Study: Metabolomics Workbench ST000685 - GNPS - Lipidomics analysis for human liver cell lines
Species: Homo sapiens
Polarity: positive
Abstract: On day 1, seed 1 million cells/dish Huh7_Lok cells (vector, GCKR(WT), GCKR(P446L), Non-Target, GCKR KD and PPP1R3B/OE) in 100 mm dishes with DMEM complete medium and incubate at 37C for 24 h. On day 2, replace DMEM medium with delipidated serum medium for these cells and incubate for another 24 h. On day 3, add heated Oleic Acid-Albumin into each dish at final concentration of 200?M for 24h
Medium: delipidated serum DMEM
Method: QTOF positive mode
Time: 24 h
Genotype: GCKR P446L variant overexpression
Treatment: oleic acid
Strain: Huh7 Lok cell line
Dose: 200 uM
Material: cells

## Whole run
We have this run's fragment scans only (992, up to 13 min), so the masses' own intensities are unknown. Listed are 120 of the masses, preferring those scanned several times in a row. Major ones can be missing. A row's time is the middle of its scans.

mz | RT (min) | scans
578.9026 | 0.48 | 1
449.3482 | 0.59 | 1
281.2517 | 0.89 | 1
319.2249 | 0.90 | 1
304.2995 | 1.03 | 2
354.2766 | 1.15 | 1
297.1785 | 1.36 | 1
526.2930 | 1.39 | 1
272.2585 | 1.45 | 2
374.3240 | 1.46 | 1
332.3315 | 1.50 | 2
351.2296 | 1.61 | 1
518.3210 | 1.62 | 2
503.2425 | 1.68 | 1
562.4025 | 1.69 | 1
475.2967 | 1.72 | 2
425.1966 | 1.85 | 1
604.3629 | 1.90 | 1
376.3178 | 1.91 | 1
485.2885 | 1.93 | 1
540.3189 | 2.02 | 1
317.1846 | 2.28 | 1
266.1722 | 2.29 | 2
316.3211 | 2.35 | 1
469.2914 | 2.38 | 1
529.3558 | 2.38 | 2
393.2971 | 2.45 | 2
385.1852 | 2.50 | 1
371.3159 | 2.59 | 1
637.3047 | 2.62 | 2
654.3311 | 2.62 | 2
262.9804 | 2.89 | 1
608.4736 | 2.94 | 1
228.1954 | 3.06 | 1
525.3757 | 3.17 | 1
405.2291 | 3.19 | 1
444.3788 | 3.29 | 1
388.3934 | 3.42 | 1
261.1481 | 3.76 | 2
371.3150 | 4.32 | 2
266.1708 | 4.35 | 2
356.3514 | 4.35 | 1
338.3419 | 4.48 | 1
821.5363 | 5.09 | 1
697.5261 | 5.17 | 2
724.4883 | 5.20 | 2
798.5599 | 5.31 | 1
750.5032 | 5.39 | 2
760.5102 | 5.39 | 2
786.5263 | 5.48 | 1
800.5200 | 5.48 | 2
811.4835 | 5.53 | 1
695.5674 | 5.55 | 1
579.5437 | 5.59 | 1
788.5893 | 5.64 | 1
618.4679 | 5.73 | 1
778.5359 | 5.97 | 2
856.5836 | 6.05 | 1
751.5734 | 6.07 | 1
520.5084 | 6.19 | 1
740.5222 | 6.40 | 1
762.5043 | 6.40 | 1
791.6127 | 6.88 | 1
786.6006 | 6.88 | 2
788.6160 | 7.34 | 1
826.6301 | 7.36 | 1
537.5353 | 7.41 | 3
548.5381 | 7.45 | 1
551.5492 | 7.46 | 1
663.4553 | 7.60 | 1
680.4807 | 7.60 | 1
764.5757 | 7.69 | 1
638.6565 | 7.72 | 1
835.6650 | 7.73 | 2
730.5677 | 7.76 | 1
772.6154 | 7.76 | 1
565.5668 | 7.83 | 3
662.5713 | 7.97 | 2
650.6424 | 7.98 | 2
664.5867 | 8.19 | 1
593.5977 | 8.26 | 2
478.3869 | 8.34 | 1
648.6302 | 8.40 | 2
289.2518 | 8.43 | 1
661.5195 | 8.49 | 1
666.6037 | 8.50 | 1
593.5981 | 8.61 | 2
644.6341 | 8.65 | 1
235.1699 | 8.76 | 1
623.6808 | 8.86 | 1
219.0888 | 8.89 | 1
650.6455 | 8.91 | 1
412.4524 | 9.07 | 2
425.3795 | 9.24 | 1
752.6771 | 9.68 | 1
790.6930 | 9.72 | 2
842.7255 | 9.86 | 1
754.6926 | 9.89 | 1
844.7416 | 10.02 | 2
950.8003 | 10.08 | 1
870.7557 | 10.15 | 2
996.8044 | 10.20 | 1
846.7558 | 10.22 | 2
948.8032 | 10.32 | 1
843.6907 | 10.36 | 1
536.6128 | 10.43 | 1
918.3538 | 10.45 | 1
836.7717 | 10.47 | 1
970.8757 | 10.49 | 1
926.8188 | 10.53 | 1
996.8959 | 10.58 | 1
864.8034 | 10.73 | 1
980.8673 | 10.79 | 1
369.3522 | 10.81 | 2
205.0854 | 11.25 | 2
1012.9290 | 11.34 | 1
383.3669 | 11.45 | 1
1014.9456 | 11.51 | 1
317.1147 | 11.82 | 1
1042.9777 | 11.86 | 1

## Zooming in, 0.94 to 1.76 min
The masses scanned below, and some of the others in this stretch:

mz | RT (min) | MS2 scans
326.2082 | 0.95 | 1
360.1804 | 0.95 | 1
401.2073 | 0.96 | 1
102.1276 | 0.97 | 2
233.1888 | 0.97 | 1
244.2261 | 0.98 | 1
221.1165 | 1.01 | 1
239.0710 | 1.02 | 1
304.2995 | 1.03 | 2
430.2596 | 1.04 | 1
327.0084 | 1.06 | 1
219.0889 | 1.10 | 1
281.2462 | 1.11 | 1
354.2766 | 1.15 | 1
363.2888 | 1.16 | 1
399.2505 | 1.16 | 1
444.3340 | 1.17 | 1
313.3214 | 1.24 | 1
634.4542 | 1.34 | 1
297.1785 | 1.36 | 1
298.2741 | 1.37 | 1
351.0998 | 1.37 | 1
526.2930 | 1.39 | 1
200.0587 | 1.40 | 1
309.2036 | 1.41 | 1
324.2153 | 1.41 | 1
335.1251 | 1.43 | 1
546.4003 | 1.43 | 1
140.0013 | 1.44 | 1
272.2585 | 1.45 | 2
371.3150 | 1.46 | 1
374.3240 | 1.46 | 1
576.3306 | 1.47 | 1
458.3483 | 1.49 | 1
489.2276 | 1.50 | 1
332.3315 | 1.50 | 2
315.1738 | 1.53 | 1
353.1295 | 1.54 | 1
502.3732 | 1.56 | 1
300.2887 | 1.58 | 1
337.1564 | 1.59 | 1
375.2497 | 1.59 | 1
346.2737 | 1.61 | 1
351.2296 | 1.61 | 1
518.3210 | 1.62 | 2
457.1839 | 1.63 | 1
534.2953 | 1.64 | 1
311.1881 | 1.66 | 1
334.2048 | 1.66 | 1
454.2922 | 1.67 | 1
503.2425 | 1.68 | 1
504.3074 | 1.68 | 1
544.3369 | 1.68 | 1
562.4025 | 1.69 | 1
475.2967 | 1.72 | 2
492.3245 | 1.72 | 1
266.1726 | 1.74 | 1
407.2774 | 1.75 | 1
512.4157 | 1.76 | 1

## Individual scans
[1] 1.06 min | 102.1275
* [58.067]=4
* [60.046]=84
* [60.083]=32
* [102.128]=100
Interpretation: Best ion formula, uncertain: C6H16N+.

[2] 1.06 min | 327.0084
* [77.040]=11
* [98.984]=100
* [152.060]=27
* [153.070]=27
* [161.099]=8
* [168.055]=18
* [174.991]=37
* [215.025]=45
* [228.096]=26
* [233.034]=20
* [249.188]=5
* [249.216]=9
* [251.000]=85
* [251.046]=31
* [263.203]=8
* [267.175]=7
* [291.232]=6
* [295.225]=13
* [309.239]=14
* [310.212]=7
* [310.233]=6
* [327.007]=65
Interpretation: Best ion formula, uncertain: C9H19Cl3O4P+.

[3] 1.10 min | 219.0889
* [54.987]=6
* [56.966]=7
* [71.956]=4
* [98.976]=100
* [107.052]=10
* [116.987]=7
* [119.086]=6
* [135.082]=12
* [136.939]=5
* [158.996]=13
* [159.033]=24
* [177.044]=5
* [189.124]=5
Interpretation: Reads as metal adduct ion. (p = 0.71)

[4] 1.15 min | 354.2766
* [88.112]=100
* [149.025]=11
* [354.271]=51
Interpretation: Low-mass fragments fit 88.112 C5H14N+. Formula candidates: C19H36N3O3+, score 0.16.

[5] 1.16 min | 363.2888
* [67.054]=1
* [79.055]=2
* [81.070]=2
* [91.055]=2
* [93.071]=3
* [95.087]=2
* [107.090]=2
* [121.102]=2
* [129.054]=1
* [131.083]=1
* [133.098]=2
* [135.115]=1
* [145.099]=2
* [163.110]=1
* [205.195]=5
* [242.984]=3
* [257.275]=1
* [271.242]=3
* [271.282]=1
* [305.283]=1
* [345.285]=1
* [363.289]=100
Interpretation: The ion is C23H39O3+.

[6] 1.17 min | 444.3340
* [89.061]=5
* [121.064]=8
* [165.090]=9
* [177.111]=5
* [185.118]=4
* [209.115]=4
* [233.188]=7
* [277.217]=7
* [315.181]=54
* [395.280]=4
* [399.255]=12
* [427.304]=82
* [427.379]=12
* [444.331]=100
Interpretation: Likely CC(C)(C)CC(C)(C)c1ccc(OCCOCCOCCOCCOCCO)cc1 (C24H42O6, [M+NH4]+). (p = 0.77). Class: Benzene and substituted derivatives.
Assigned peaks:
121.064 = C8H9O+
165.090 = C10H13O2+
185.118 = C10H17O3+
233.188 = C16H25O+
315.181 = C16H27O6+ (C8H19N lost)
395.280 = C23H39O5+
427.304 = C24H43O6+ (NH3 lost)
444.331 = C24H46NO6+ precursor
Candidates for C24H42O6 [M+NH4]+, with the chance of each:
CC(C)(C)CC(C)(C)c1ccc(OCCOCCOCCOCCOCCO)cc1: 77%
other: 23%

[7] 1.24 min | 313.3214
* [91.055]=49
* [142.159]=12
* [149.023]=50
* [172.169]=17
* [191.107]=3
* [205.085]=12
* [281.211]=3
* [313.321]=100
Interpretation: C19H41N2O+; most likely C19H40N2O as [M+H]+. No structure assigned. (p = 0.88). Class: Carboxylic acids and derivatives.
Assigned peaks:
91.055 = C7H7+
142.159 = C9H20N+ (C10H21NO lost)
172.169 = C10H22NO+ (C9H19N lost)
313.321 = C19H41N2O+ precursor

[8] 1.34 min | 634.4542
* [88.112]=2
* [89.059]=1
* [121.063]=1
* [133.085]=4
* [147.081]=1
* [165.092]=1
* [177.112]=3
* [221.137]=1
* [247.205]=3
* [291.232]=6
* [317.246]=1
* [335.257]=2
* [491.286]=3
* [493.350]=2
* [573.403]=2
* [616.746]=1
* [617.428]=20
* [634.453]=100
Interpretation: Tentatively Nonoxynol-9, CCCCCCCCCc1ccc(OCCOCCOCCOCCOCCOCCOCCOCCOCCO)cc1 (C33H60O10, [M+NH4]+). (p = 0.63). Class: Phenol ethers.
Assigned peaks:
89.059 = C4H9O2+
133.085 = C6H13O3+
147.081 = C10H11O+
177.112 = C8H17O4+
221.137 = C10H21O5+
247.205 = C17H27O+
291.232 = C19H31O2+
317.246 = C21H33O2+
335.257 = C21H35O3+
491.286 = C24H43O10+ (C9H21N lost)
573.403 = C31H57O9+ (C2H7NO lost)
617.428 = C33H61O10+ (NH3 lost)
634.453 = C33H64NO10+ precursor
Candidates for C33H60O10 [M+NH4]+, with the chance of each:
Nonoxynol-9, CCCCCCCCCc1ccc(OCCOCCOCCOCCOCCOCCOCCOCCOCCO)cc1: 63%
CCC(C)CCC(CC)c1ccc(OCCOCCOCCOCCOCCOCCOCCOCCOCCO)cc1: 7%
CCC(C)CC(C)(CC)c1ccc(OCCOCCOCCOCCOCCOCCOCCOCCOCCO)cc1: 6%
CCCCCCC(C)(C)c1ccc(OCCOCCOCCOCCOCCOCCOCCOCCOCCO)cc1: 4%
other: 20%

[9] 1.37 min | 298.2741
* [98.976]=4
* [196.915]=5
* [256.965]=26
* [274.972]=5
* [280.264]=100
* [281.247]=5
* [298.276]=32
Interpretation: Best ion formula, uncertain: C18H36NO2+. This spectrum alone may not be enough to confirm it. (p = 0.61).
Assigned peaks:
280.264 = C18H34NO+ (H2O lost)
281.247 = C18H33O2+ (NH3 lost)
298.276 = C18H36NO2+ precursor

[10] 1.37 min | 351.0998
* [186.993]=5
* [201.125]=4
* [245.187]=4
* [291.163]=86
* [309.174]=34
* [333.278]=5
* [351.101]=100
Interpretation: The ion is C19H20KO4+. Another ion of the same compound would help confirm this.

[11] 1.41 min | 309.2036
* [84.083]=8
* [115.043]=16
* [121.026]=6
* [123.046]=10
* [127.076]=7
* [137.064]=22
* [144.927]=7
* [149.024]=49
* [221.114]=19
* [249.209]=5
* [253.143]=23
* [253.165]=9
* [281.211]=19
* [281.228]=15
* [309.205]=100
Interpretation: Best ion formula, uncertain: C16H30NaO4+.

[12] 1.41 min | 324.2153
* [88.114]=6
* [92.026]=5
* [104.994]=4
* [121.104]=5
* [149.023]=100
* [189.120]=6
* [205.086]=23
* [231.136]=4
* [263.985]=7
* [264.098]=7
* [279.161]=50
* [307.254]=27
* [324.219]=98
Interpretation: Formula candidates: C18H30NO4+, score 0.22.

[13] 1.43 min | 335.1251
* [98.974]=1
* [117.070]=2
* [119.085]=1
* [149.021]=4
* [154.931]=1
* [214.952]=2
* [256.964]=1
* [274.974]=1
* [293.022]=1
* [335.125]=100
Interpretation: Best ion formula, uncertain: C19H20NaO4+.

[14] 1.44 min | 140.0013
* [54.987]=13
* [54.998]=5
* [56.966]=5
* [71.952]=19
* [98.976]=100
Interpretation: Reads as inorganic or metal-containing ion. (p = 0.80)

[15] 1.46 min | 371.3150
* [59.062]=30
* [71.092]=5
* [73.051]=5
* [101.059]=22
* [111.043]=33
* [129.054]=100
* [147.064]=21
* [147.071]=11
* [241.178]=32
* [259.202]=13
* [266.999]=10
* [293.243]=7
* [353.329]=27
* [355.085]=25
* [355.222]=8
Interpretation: Formula candidates: C22H43O4+, score 0.68. The first would be C22H42O4 as [M+H]+. Under C22H43O4+: peaks explained: 241.178 C14H25O3+, 147.064 C6H11O4+, 129.054 C6H9O3+, 111.043 C6H7O2+, 101.059 C5H9O2+. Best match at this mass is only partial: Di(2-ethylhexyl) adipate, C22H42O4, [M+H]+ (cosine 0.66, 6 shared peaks).

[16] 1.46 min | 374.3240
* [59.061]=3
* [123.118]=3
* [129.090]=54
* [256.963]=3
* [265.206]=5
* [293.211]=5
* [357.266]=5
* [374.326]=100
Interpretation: Low-mass fragments fit 123.118 C9H15+, 59.061 C2H7N2+. Formula candidates: C21H44NO4+, score 0.41.

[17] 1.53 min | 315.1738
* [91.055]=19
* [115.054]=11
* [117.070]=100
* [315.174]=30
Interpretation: Best ion formula, uncertain: C23H23O+. (p = 0.78).
Assigned peaks:
91.055 = C7H7+
115.054 = C9H7+
117.070 = C9H9+ (C14H14O lost)
315.174 = C23H23O+ precursor

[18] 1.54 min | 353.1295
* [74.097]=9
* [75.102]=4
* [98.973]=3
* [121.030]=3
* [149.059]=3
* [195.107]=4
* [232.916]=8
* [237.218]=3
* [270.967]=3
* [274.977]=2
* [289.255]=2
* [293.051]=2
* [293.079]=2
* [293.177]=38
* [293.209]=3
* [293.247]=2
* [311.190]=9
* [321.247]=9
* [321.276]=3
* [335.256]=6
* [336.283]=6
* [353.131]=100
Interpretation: Best ion formula, uncertain: C23H22KO+. Another ion of the same compound would help confirm this.

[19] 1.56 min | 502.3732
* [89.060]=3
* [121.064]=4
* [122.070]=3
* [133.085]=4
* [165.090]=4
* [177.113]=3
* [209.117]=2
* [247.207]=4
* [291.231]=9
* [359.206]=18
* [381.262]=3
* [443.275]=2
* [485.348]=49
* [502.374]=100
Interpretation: C27H52NO7+; most likely C27H48O7 as [M+NH4]+. No structure assigned. (p = 0.89). Class: Benzene and substituted derivatives.
Assigned peaks:
121.064 = C8H9O+
165.090 = C10H13O2+
209.117 = C12H17O3+
247.207 = C17H27O+
359.206 = C18H31O7+ (C9H21N lost)
485.348 = C27H49O7+ (NH3 lost)
502.374 = C27H52NO7+ precursor
Candidates for C27H48O7 [M+NH4]+, with the chance of each:
CCCCCCC(C)(C)c1ccc(OCCOCCOCCOCCOCCOCCO)cc1: 13%
CCCCCCCCCc1ccc(OCCOCCOCCOCCOCCOCCO)cc1: 12%
other: 75%

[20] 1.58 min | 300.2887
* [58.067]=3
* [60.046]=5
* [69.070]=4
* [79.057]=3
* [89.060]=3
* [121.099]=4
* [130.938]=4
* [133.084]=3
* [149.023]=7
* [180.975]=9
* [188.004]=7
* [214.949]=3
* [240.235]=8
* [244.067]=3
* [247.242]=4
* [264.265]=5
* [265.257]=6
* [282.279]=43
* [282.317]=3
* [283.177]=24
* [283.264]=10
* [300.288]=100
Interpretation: The ion is C18H38NO2+.

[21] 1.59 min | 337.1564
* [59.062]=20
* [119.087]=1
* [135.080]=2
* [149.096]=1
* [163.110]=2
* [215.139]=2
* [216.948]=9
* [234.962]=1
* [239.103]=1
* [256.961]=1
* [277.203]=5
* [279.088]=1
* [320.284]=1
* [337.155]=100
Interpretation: Best ion formula, uncertain: C23H22NaO+. Another ion of the same compound would help confirm this.

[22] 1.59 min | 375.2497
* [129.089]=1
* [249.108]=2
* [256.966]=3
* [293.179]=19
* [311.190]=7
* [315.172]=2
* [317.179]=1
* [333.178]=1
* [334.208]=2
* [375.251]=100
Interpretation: The ion is C21H36NaO4+. Another ion of the same compound would help confirm this.

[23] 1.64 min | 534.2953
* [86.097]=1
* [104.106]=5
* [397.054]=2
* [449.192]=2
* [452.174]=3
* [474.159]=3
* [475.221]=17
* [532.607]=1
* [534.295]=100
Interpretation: C24H50KNO7P+; most likely C24H50NO7P as [M+K]+. No structure assigned. (p = 0.80). Class: Glycerophospholipids.
Assigned peaks:
86.097 = C5H12N+
104.106 = C5H14NO+
475.221 = C21H41KO7P+ (C3H9N lost)
534.295 = C24H50KNO7P+ precursor

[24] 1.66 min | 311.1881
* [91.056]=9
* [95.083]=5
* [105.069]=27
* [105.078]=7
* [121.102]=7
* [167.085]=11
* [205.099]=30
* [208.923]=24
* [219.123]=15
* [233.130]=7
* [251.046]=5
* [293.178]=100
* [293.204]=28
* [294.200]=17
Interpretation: Losses from the precursor: H2O to 293.178. Low-mass fragments fit 121.102 C9H13+.

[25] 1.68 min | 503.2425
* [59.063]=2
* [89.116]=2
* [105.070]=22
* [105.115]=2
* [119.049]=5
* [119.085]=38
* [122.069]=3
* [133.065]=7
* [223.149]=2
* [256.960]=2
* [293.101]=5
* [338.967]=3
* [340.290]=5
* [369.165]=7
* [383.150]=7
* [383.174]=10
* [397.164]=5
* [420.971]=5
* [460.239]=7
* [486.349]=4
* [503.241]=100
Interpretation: Low-mass fragments fit 119.085 C9H11+, 105.070 C8H9+.

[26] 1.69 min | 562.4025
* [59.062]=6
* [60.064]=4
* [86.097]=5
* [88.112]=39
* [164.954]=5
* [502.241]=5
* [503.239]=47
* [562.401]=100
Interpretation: Low-mass fragments fit 88.112 C5H14N+, 86.097 C5H12N+.

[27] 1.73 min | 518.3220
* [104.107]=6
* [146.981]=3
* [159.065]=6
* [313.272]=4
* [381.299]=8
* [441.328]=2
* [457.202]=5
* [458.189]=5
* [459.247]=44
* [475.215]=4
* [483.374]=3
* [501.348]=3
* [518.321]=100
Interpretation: Elutes with scan 23, and together they fit one molecule, C24H50NO7P, as [M+K]+ there and [M+Na]+ here. Probably LPC 16:0, C24H50NO7P, as [M+Na]+. (p = 0.76).
Assigned peaks:
104.107 = C5H14NO+
146.981 = C2H5NaO4P+
159.065 = C7H11O4+
313.272 = C19H37O3+
459.247 = C21H41NaO7P+ (C3H9N lost)
518.321 = C24H50NNaO7P+ precursor

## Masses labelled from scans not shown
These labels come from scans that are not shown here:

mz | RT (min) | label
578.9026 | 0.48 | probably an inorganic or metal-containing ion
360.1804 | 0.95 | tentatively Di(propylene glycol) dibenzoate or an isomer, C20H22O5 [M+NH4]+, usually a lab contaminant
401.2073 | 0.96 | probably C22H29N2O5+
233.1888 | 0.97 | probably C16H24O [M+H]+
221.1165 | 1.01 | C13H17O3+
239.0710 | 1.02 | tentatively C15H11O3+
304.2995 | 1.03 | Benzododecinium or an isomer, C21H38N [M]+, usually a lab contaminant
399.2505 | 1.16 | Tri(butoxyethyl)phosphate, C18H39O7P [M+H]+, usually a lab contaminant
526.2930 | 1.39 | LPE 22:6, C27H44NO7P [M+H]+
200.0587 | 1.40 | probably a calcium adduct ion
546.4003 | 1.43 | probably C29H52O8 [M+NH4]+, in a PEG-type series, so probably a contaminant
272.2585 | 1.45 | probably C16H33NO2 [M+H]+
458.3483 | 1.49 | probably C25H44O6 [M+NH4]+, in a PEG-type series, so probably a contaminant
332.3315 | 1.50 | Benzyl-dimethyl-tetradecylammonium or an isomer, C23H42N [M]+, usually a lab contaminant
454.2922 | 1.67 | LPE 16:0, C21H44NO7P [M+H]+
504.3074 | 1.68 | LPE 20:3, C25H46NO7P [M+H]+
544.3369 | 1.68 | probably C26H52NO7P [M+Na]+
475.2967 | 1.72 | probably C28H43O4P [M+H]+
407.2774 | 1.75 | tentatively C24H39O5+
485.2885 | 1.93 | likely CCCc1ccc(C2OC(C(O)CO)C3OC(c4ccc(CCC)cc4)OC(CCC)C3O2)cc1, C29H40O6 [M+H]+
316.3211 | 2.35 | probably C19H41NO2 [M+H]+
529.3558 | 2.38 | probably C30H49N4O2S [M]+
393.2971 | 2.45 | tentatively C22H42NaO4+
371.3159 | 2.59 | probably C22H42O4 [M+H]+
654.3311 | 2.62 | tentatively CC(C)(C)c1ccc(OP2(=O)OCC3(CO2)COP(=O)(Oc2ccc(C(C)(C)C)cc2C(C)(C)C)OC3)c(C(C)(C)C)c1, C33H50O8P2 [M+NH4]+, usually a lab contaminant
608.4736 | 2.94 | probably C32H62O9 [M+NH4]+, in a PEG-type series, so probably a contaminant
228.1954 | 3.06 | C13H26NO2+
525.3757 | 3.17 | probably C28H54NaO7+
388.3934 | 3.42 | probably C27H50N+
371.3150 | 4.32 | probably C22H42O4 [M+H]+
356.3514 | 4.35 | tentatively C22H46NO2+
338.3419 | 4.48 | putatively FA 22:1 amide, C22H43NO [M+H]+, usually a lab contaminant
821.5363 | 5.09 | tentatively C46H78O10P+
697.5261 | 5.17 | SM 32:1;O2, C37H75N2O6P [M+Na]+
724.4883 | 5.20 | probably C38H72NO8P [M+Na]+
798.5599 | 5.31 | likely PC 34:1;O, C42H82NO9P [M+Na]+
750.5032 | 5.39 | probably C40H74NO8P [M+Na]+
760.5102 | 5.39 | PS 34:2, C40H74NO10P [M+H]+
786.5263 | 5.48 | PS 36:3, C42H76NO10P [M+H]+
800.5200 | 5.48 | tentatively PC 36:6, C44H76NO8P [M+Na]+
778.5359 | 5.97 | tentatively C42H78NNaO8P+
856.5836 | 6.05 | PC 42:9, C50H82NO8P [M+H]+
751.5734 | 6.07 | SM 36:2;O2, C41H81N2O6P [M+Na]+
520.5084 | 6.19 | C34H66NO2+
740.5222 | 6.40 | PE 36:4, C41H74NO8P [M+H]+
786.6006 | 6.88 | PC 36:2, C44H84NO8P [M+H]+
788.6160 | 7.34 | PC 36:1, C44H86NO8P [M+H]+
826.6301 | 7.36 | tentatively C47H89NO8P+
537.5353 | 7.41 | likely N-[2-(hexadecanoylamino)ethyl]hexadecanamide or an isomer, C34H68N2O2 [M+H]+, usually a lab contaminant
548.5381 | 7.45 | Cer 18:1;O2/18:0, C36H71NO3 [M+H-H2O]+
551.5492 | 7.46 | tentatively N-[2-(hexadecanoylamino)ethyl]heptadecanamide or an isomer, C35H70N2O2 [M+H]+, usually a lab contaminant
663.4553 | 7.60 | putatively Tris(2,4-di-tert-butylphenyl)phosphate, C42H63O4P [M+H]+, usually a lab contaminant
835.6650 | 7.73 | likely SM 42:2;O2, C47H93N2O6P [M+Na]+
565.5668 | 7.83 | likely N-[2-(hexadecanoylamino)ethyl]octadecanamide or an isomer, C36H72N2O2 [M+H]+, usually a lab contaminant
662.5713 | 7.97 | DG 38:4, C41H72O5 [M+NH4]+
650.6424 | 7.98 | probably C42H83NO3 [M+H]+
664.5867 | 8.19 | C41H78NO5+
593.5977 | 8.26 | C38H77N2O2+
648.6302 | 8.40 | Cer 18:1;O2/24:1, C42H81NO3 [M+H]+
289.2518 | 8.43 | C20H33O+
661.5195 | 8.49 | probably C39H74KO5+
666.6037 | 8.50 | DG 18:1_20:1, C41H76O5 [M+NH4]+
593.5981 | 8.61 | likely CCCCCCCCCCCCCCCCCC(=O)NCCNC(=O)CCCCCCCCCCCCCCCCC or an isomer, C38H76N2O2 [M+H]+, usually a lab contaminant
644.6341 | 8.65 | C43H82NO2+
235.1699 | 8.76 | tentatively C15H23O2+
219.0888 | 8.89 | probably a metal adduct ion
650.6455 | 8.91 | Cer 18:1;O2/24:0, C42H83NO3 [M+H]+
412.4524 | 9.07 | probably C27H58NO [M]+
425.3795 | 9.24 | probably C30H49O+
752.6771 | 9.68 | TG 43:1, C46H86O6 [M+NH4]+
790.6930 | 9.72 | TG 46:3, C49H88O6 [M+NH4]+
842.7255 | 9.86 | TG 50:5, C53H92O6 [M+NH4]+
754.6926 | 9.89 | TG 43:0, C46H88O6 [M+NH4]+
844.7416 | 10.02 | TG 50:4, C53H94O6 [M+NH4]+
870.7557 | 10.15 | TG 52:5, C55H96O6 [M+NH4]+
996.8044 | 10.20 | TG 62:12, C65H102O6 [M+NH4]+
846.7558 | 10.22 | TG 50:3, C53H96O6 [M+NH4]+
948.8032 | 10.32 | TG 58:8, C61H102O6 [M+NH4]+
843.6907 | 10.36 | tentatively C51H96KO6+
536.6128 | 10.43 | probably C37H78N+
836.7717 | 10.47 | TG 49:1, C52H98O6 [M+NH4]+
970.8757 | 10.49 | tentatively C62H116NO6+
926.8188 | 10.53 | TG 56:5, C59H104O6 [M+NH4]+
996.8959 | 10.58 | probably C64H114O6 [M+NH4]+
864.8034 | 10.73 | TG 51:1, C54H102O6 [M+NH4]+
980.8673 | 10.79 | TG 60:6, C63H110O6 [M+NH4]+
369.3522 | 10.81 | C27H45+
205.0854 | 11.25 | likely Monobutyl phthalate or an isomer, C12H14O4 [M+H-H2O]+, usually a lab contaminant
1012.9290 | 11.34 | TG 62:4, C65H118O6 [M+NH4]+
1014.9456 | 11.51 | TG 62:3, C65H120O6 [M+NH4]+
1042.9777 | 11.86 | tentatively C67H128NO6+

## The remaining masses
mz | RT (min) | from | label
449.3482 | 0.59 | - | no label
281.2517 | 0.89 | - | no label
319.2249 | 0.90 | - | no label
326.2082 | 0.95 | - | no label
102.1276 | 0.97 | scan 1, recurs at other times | tentatively C6H16N+ (perhaps background, or a peak's tail)
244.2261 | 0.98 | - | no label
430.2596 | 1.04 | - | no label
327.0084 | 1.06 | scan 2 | tentatively C9H19Cl3O4P+
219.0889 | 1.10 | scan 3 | probably a metal adduct ion
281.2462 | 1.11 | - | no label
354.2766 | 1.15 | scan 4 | no label
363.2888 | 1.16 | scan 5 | probably C23H39O3+
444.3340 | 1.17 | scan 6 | likely CC(C)(C)CC(C)(C)c1ccc(OCCOCCOCCOCCOCCO)cc1, C24H42O6 [M+NH4]+, usually a lab contaminant
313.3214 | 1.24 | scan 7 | probably C19H40N2O [M+H]+
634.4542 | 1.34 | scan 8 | tentatively Nonoxynol-9, C33H60O10 [M+NH4]+, usually a lab contaminant
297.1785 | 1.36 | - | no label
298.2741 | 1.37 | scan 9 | tentatively C18H36NO2+
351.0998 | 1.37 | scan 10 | probably C19H20KO4+
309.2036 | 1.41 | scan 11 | tentatively C16H30NaO4+
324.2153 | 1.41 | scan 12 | no label
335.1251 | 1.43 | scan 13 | tentatively C19H20NaO4+
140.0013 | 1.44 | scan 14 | probably an inorganic or metal-containing ion
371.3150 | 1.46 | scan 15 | no label
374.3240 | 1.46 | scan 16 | no label
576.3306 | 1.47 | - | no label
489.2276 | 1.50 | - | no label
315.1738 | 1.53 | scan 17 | tentatively C23H23O+
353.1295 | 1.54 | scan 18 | tentatively C23H22KO+
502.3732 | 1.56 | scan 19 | probably C27H48O7 [M+NH4]+, in a PEG-type series, so probably a contaminant
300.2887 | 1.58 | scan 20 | probably C18H38NO2+
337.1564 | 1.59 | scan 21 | tentatively C23H22NaO+
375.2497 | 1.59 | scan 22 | probably C21H36NaO4+
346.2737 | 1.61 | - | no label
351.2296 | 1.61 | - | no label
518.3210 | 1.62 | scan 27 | likely LPC 16:0, C24H50NO7P [M+Na]+
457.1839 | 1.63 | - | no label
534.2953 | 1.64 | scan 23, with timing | probably [M+K]+ of the molecule that gives 518.3210 (likely LPC 16:0)
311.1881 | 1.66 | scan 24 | no label
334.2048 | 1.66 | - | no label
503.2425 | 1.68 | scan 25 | no label
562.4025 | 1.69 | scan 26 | no label
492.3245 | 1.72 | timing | probably [M+NH4]+ of the molecule that gives 475.2967 (C28H43O4P)
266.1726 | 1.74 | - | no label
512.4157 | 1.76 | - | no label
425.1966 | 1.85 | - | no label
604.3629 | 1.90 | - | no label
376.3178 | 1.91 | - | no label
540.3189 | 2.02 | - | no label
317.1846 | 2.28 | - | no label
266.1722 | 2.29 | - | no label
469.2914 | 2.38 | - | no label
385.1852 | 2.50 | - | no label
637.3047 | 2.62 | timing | probably [M+H]+ of the molecule that gives 654.3311 (C33H50O8P2), usually a lab contaminant
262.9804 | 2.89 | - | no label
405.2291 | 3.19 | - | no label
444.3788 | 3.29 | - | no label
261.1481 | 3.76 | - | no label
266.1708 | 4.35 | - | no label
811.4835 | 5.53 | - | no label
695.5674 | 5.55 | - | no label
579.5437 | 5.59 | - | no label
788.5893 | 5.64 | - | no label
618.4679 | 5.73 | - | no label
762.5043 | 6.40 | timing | probably [M+Na]+ of the molecule that gives 740.5222 (PE 36:4)
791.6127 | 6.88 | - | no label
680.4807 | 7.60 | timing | probably [M+NH4]+ of the molecule that gives 663.4553 (putatively Tris(2,4-di-tert-butylphenyl)phosphate), usually a lab contaminant
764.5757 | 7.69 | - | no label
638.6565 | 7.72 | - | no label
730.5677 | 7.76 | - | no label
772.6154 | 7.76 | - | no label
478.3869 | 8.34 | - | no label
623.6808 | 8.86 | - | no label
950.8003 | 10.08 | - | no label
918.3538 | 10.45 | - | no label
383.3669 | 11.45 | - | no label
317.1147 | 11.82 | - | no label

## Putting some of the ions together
- At 1.62 min, 2 masses probably come from one molecule, likely LPC 16:0 (C24H50NO7P): 518.3210 [M+Na]+ and 534.2953 [M+K]+.
- At 1.72 min, 2 masses probably come from one molecule, C28H43O4P: 475.2967 [M+H]+ and 492.3245 [M+NH4]+.
- At 2.62 min, 2 masses probably come from one molecule, tentatively CC(C)(C)c1ccc(OP2(=O)OCC3(CO2)COP(=O)(Oc2ccc(C(C)(C)C)cc2C(C)(C)C)OC3)c(C(C)(C)C)c1 (C33H50O8P2), usually a lab contaminant: 654.3311 [M+NH4]+ and 637.3047 [M+H]+.
- At 6.40 min, 2 masses probably come from one molecule, PE 36:4 (C41H74NO8P): 740.5222 [M+H]+ and 762.5043 [M+Na]+.
- At 7.60 min, 2 masses probably come from one molecule, putatively Tris(2,4-di-tert-butylphenyl)phosphate (C42H63O4P), usually a lab contaminant: 663.4553 [M+H]+ and 680.4807 [M+NH4]+.